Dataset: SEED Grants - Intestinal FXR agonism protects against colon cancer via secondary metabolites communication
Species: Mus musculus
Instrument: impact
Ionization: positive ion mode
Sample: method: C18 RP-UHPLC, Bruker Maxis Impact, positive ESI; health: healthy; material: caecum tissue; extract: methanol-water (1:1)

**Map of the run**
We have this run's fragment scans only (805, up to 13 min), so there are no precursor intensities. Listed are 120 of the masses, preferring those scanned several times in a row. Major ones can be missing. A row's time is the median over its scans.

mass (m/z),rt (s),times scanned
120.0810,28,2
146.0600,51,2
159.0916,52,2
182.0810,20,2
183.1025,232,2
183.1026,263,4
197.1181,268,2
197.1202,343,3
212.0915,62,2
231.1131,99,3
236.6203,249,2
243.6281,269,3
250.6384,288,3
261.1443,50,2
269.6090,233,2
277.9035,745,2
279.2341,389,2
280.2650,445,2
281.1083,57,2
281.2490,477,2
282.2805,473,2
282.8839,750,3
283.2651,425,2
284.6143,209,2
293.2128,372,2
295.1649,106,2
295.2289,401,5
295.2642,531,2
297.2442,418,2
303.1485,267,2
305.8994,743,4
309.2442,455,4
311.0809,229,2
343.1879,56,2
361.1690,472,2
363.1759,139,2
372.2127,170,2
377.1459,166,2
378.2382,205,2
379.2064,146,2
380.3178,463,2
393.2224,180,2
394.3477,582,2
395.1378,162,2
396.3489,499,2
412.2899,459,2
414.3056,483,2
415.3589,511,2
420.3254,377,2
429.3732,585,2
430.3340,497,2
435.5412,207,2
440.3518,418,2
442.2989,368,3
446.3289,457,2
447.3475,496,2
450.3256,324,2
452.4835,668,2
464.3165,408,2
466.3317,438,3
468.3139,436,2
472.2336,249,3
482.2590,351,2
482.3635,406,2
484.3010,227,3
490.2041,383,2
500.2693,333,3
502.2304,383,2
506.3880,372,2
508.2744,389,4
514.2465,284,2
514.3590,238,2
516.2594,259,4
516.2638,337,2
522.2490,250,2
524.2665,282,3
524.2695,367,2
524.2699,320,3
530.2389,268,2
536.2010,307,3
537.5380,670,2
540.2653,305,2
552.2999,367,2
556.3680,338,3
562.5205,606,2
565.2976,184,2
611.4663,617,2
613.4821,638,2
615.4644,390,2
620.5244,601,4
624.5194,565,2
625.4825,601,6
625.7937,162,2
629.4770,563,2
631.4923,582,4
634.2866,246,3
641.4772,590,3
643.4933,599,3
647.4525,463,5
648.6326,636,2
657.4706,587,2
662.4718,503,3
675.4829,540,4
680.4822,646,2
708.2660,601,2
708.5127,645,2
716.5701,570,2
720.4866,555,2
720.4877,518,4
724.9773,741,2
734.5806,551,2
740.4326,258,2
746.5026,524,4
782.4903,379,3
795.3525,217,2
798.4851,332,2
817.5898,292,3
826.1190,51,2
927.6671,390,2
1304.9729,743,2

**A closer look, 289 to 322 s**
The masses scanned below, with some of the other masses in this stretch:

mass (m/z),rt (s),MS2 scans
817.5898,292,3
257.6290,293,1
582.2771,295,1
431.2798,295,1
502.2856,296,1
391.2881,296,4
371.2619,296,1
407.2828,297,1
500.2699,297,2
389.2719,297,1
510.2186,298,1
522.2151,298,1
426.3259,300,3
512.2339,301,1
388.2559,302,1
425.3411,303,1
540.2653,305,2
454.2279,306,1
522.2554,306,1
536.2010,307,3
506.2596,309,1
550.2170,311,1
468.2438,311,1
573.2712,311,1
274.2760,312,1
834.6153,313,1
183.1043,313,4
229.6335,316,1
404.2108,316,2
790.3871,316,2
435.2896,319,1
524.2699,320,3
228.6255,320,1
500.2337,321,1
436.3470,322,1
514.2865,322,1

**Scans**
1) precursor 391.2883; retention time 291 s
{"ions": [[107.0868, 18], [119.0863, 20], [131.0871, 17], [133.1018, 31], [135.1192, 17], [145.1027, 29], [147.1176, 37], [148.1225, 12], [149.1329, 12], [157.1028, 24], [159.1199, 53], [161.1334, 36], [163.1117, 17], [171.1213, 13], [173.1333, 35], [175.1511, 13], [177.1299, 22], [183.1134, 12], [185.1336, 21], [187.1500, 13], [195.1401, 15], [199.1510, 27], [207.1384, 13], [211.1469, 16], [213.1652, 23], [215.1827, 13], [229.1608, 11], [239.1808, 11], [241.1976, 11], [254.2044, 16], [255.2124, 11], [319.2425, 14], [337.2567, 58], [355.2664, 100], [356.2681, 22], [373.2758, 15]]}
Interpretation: C24H39O4+; most likely C24H38O4 as [M+H]+. No structure assigned. Estimated probability 0.80. Likely class: Steroids and steroid derivatives.
Structure candidates, most likely first:
  CC(CCC(=O)O)C1CCC2C3CC(=O)C4CC(O)CCC4(C)C3CCC12C as [M+H]+: 0.16
  3beta,7beta-Dihydroxychol-5-en-24-oic Acid, CC(CCC(=O)O)C1CCC2C3C(O)C=C4CC(O)CCC4(C)C3CCC12C as [M+H]+: 0.06
  Muricholic acid, CC(CCC(=O)O)C1CCC2C3C(O)C(O)C4CC(O)CCC4(C)C3CCC12C as [M+H-H2O]+: 0.04
  12alpha-hydroxy-3-oxo-5beta-cholan-24-oate, CC(CCC(=O)O)C1CCC2C3CCC4CC(=O)CCC4(C)C3CC(O)C12C as [M+H]+: 0.04
  not listed: 0.70
Peaks:
  373.2758 C24H37O3+ (loss of H2O)
  355.2664 C24H35O2+ (loss of 2 H2O)
  337.2567 C24H33O+ (loss of 3 H2O)
  319.2425 C24H31+
  255.2124 C19H27+
  241.1976 C18H25+
  229.1608 C16H21O+
  215.1827 C16H23+
  213.1652 C16H21+
  207.1384 C13H19O2+
  199.1510 C15H19+
  195.1401 C12H19O2+
  187.1500 C14H19+
  185.1336 C14H17+
  177.1299 C12H17O+
  173.1333 C13H17+
  163.1117 C11H15O+
  161.1334 C12H17+
  157.1028 C12H13+
  149.1329 C11H17+
  147.1176 C11H15+
  145.1027 C11H13+
  135.1192 C10H15+
  133.1018 C10H13+
  131.0871 C10H11+
  119.0863 C9H11+
  107.0868 C8H11+

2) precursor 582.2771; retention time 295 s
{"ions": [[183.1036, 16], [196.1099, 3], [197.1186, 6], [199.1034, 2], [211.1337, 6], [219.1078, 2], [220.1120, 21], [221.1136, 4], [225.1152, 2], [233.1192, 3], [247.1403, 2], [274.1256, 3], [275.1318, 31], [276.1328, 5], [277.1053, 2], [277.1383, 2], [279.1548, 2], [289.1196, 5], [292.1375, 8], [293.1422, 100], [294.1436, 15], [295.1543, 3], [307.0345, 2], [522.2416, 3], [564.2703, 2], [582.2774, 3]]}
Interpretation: No annotation.

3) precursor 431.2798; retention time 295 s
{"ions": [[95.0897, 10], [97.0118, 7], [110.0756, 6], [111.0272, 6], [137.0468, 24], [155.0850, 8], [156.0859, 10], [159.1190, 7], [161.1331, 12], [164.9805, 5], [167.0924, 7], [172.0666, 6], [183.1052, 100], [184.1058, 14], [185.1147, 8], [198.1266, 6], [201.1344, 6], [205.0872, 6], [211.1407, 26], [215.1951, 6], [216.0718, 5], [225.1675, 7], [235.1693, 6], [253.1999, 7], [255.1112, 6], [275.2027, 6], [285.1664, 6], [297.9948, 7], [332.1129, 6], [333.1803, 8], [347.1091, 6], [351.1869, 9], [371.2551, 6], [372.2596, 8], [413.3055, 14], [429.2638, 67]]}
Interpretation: Tentative composition C24H40NaO5+. This scan alone may not settle the call.

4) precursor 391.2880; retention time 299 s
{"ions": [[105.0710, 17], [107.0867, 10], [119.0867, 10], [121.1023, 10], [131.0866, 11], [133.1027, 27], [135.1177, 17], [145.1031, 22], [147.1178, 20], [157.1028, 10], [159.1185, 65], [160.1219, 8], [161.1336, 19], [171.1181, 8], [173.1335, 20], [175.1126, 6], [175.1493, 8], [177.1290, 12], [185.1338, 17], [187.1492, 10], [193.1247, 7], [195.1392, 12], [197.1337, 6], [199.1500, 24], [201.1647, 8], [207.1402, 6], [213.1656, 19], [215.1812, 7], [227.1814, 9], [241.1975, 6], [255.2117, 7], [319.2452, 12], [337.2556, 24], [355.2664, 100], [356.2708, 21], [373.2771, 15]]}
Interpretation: The ion is C24H39O4+. Estimated probability 0.98. Likely class: Steroids and steroid derivatives. This scan alone may not settle the call.
Peaks:
  373.2771 C24H37O3+ (loss of H2O)
  355.2664 C24H35O2+ (loss of 2 H2O)
  337.2556 C24H33O+ (loss of 3 H2O)
  319.2452 C24H31+
  255.2117 C19H27+
  241.1975 C18H25+
  227.1814 C17H23+
  215.1812 C16H23+
  213.1656 C16H21+
  207.1402 C13H19O2+
  201.1647 C15H21+
  199.1500 C15H19+
  197.1337 C15H17+
  195.1392 C12H19O2+
  193.1247 C12H17O2+
  187.1492 C14H19+
  185.1338 C14H17+
  177.1290 C12H17O+
  175.1493 C13H19+
  175.1126 C12H15O+
  173.1335 C13H17+
  171.1181 C13H15+
  161.1336 C12H17+
  159.1185 C12H15+
  157.1028 C12H13+
  147.1178 C11H15+
  145.1031 C11H13+
  135.1177 C10H15+
  133.1027 C10H13+
  131.0866 C10H11+
  121.1023 C9H13+
  119.0867 C9H11+
  107.0867 C8H11+
  105.0710 C8H9+

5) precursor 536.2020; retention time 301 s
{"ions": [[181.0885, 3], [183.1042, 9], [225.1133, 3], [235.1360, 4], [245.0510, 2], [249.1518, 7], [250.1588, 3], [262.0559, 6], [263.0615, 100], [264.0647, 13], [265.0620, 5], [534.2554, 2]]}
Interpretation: Ranked ion formulas (unconfirmed): C22H34NO14+, score 0.20.

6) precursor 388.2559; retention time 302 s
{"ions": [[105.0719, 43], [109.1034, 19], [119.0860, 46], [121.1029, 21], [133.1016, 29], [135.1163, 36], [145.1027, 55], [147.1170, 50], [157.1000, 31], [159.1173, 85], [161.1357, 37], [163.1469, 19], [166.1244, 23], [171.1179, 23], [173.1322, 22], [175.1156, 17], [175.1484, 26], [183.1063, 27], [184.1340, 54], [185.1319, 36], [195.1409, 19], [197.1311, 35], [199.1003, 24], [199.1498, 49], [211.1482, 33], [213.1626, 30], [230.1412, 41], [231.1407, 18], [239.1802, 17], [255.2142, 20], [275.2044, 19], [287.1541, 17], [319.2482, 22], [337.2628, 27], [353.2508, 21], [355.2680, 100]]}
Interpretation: Tentative composition C16H38NO9+. This spectrum alone may not be enough to confirm it. Estimated probability 0.52.
Peaks:
  199.1498 C15H19+
  195.1409 C12H19O2+
  185.1319 C14H17+
  184.1340 C10H18NO2+
  175.1484 C13H19+
  173.1322 C13H17+
  171.1179 C13H15+
  166.1244 C10H16NO+
  159.1173 C12H15+
  147.1170 C11H15+
  145.1027 C11H13+
  135.1163 C10H15+
  133.1016 C10H13+
  121.1029 C9H13+
  119.0860 C9H11+
  109.1034 C8H13+
  105.0719 C8H9+

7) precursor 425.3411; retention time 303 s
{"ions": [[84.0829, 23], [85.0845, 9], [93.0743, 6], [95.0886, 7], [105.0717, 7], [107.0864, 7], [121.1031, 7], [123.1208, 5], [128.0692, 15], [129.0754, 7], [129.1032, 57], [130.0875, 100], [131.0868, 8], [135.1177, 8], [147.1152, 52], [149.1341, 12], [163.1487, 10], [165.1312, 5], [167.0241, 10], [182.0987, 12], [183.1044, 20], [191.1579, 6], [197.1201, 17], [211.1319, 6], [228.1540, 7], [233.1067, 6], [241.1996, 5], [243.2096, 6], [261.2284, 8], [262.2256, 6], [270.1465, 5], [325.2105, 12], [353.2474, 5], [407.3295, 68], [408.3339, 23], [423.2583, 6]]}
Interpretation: C24H45N2O4+; most likely C24H44N2O4 as [M+H]+. No structure assigned. Estimated probability 0.85.
Peaks:
  407.3295 C24H43N2O3+ (loss of H2O)
  353.2474 C19H33N2O4+ (loss of C5H12)
  243.2096 C13H27N2O2+
  211.1319 C12H19O3+
  197.1201 C11H17O3+
  183.1044 C10H15O3+
  182.0987 C13H12N+
  163.1487 C12H19+
  149.1341 C11H17+
  147.1152 C6H15N2O2+
  135.1177 C10H15+
  131.0868 C10H11+
  130.0875 C6H12NO2+
  129.1032 C6H13N2O+
  121.1031 C9H13+
  107.0864 C8H11+
  105.0717 C8H9+
  84.0829 C5H10N+

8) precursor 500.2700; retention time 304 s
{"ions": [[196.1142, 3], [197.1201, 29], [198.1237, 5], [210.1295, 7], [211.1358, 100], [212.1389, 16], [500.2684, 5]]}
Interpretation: Tentative composition C28H38NO7+. This scan alone may not settle the call. Estimated probability 0.80.
Peaks:
  500.2684 C28H38NO7+ (precursor)
  211.1358 C12H19O3+
  210.1295 C15H16N+
  197.1201 C11H17O3+

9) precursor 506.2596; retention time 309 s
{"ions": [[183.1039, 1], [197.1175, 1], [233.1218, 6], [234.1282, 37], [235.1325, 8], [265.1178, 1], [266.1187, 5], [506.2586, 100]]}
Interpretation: Ranked ion formulas (unconfirmed): C23H40NO11+, score 0.11.

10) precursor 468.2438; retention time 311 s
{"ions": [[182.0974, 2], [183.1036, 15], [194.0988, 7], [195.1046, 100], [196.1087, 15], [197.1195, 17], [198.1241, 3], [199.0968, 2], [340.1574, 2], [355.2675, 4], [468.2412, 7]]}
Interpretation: Ranked ion formulas (unconfirmed): C24H38NO6S+, score 0.24.

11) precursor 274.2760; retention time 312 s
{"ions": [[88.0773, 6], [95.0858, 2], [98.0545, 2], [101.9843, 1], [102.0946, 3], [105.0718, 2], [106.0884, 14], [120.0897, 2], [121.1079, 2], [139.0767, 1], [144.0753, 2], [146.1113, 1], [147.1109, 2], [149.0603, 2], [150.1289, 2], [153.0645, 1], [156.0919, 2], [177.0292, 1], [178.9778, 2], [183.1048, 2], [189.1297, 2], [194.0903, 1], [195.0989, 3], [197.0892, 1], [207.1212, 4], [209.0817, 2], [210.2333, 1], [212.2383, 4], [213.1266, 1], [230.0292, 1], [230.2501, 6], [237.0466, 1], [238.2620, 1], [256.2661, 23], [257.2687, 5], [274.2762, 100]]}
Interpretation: The ion is C16H36NO2+. Estimated probability 0.99.
Structure candidates, most likely first:
  Palmitic acid, CCCCCCCCCCCCCCCC(=O)O as [M+NH4]+: 0.28
  Lauryldiethanolamine, CCCCCCCCCCCCN(CCO)CCO as [M+H]+: 0.16
  Methyl pentadecanoate, CCCCCCCCCCCCCCC(=O)OC as [M+NH4]+: 0.03
  not listed: 0.53
Peaks:
  274.2762 C16H36NO2+ (precursor)
  256.2661 C16H34NO+ (loss of H2O)
  230.2501 C14H32NO+ (loss of C2H4O)
  212.2383 C14H30N+ (loss of C2H6O2)
  106.0884 C4H12NO2+
  95.0858 C7H11+
  88.0773 C4H10NO+

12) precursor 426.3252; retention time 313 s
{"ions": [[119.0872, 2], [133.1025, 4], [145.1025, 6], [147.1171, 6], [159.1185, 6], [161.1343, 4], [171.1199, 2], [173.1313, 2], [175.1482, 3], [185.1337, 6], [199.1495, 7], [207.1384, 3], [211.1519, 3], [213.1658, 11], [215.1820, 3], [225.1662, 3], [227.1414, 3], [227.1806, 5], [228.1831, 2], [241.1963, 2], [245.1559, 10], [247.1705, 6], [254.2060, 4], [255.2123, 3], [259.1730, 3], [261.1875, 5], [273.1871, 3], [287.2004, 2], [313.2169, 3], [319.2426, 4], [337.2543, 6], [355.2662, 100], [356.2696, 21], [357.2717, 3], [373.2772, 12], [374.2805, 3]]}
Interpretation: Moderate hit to cholic acid, CC(CCC(=O)O)C1CCC2C3C(O)CC4CC(O)CCC4(C)C3CC(O)C12C; C24H40O5 as [M+NH4]+. The formula is firmer than the structure.
Peaks:
  373.2772 C24H37O3+ (loss of 2 H2O + NH3)
  355.2662 C24H35O2+
  337.2543 C24H33O+
  313.2169 C21H29O2+
  227.1806 C17H23+
  225.1662 C17H21+
  215.1820 C16H23+
  213.1658 C16H21+
  207.1384 C13H19O2+
  199.1495 C15H19+
  185.1337 C14H17+
  175.1482 C13H19+
  161.1343 C12H17+
  159.1185 C12H15+
  147.1171 C11H15+
  145.1025 C11H13+
  133.1025 C10H13+
  119.0872 C9H11+

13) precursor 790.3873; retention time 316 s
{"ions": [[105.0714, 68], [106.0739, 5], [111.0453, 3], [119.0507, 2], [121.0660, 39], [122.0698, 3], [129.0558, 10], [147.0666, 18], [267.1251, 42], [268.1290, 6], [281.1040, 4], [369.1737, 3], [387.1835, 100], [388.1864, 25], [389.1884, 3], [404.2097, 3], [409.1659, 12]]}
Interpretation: Tentative composition C44H56NO12+. Another ion of the same compound would help confirm this. Estimated probability 0.63.
Peaks:
  409.1659 C24H25O6+
  387.1835 C22H27O6+
  281.1040 C14H17O6+
  267.1251 C14H19O5+
  147.0666 C6H11O4+
  129.0558 C6H9O3+
  121.0660 C8H9O+
  105.0714 C8H9+

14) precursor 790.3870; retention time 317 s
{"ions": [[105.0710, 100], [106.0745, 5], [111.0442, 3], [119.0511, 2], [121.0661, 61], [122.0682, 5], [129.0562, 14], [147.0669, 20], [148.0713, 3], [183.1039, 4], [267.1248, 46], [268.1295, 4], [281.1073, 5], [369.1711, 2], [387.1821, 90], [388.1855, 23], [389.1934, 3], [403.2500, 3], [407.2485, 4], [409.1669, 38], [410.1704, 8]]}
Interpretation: Tentative composition C44H56NO12+. Another ion of the same compound would help confirm this. Estimated probability 0.55.
Peaks:
  409.1669 C24H25O6+
  387.1821 C22H27O6+
  267.1248 C14H19O5+
  183.1039 C10H15O3+
  147.0669 C6H11O4+
  129.0562 C6H9O3+
  121.0661 C8H9O+
  105.0710 C8H9+

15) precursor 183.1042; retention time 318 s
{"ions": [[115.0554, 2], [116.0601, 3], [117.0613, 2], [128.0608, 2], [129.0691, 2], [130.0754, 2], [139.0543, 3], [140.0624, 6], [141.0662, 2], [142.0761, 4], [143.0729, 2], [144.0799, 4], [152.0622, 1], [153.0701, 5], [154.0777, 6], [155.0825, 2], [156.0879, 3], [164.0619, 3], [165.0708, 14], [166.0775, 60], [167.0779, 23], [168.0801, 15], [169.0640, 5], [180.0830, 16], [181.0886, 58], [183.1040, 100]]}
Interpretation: Tentative composition C10H15O3+. Possibly formed in the source.

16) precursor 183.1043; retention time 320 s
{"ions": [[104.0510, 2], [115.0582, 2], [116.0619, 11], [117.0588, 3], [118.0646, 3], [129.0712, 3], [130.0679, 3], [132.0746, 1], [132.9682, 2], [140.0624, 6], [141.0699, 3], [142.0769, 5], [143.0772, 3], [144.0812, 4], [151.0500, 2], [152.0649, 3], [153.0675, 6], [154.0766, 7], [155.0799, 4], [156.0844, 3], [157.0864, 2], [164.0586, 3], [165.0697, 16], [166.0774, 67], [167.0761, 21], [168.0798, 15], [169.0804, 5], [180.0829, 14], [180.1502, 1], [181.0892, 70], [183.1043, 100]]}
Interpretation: Tentative composition C10H15O3+. Possibly formed in the source.

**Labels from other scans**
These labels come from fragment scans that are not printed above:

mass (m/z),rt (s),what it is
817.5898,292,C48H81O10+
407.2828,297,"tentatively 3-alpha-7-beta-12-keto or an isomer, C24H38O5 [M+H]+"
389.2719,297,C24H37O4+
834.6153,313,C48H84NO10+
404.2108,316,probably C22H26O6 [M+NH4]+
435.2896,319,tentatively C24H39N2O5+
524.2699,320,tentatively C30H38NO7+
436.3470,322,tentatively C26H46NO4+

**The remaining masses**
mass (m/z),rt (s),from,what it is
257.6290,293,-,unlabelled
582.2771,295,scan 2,unlabelled
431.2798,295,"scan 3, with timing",probably [M+Na]+ of the molecule that gives 426.3259 (tentatively cholic acid or an isomer)
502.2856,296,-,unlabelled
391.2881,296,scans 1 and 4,probably C24H38O4 [M+H]+
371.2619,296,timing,probably [M+H-2H2O]+ of the molecule that gives 407.2828 (tentatively 3-alpha-7-beta-12-keto or an isomer)
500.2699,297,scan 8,tentatively C28H38NO7+
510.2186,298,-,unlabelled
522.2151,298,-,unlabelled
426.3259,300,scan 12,"tentatively cholic acid or an isomer, C24H40O5 [M+NH4]+"
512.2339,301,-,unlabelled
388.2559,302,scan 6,tentatively C16H38NO9+
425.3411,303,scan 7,probably C24H44N2O4 [M+H]+
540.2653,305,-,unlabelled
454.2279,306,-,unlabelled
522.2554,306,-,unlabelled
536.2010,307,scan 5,unlabelled
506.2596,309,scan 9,unlabelled
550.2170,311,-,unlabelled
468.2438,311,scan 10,unlabelled
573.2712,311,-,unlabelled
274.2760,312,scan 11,C16H36NO2+
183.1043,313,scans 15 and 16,tentatively C10H15O3+
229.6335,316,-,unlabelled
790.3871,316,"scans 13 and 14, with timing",probably [2M+NH4]+ of the molecule that gives 404.2108 (C22H26O6)
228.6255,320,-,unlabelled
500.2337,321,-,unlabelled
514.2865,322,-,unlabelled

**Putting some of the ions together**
- At 297 s, 2 masses probably come from one molecule, tentatively 3-alpha-7-beta-12-keto or an isomer (C24H38O5): 407.2828 [M+H]+ and 371.2619 [M+H-2H2O]+.
- At 300 s, 2 masses probably come from one molecule, tentatively cholic acid or an isomer (C24H40O5): 426.3259 [M+NH4]+ and 431.2798 [M+Na]+.
- At 316 s, 2 masses probably come from one molecule, C22H26O6: 404.2108 [M+NH4]+ and 790.3871 [2M+NH4]+.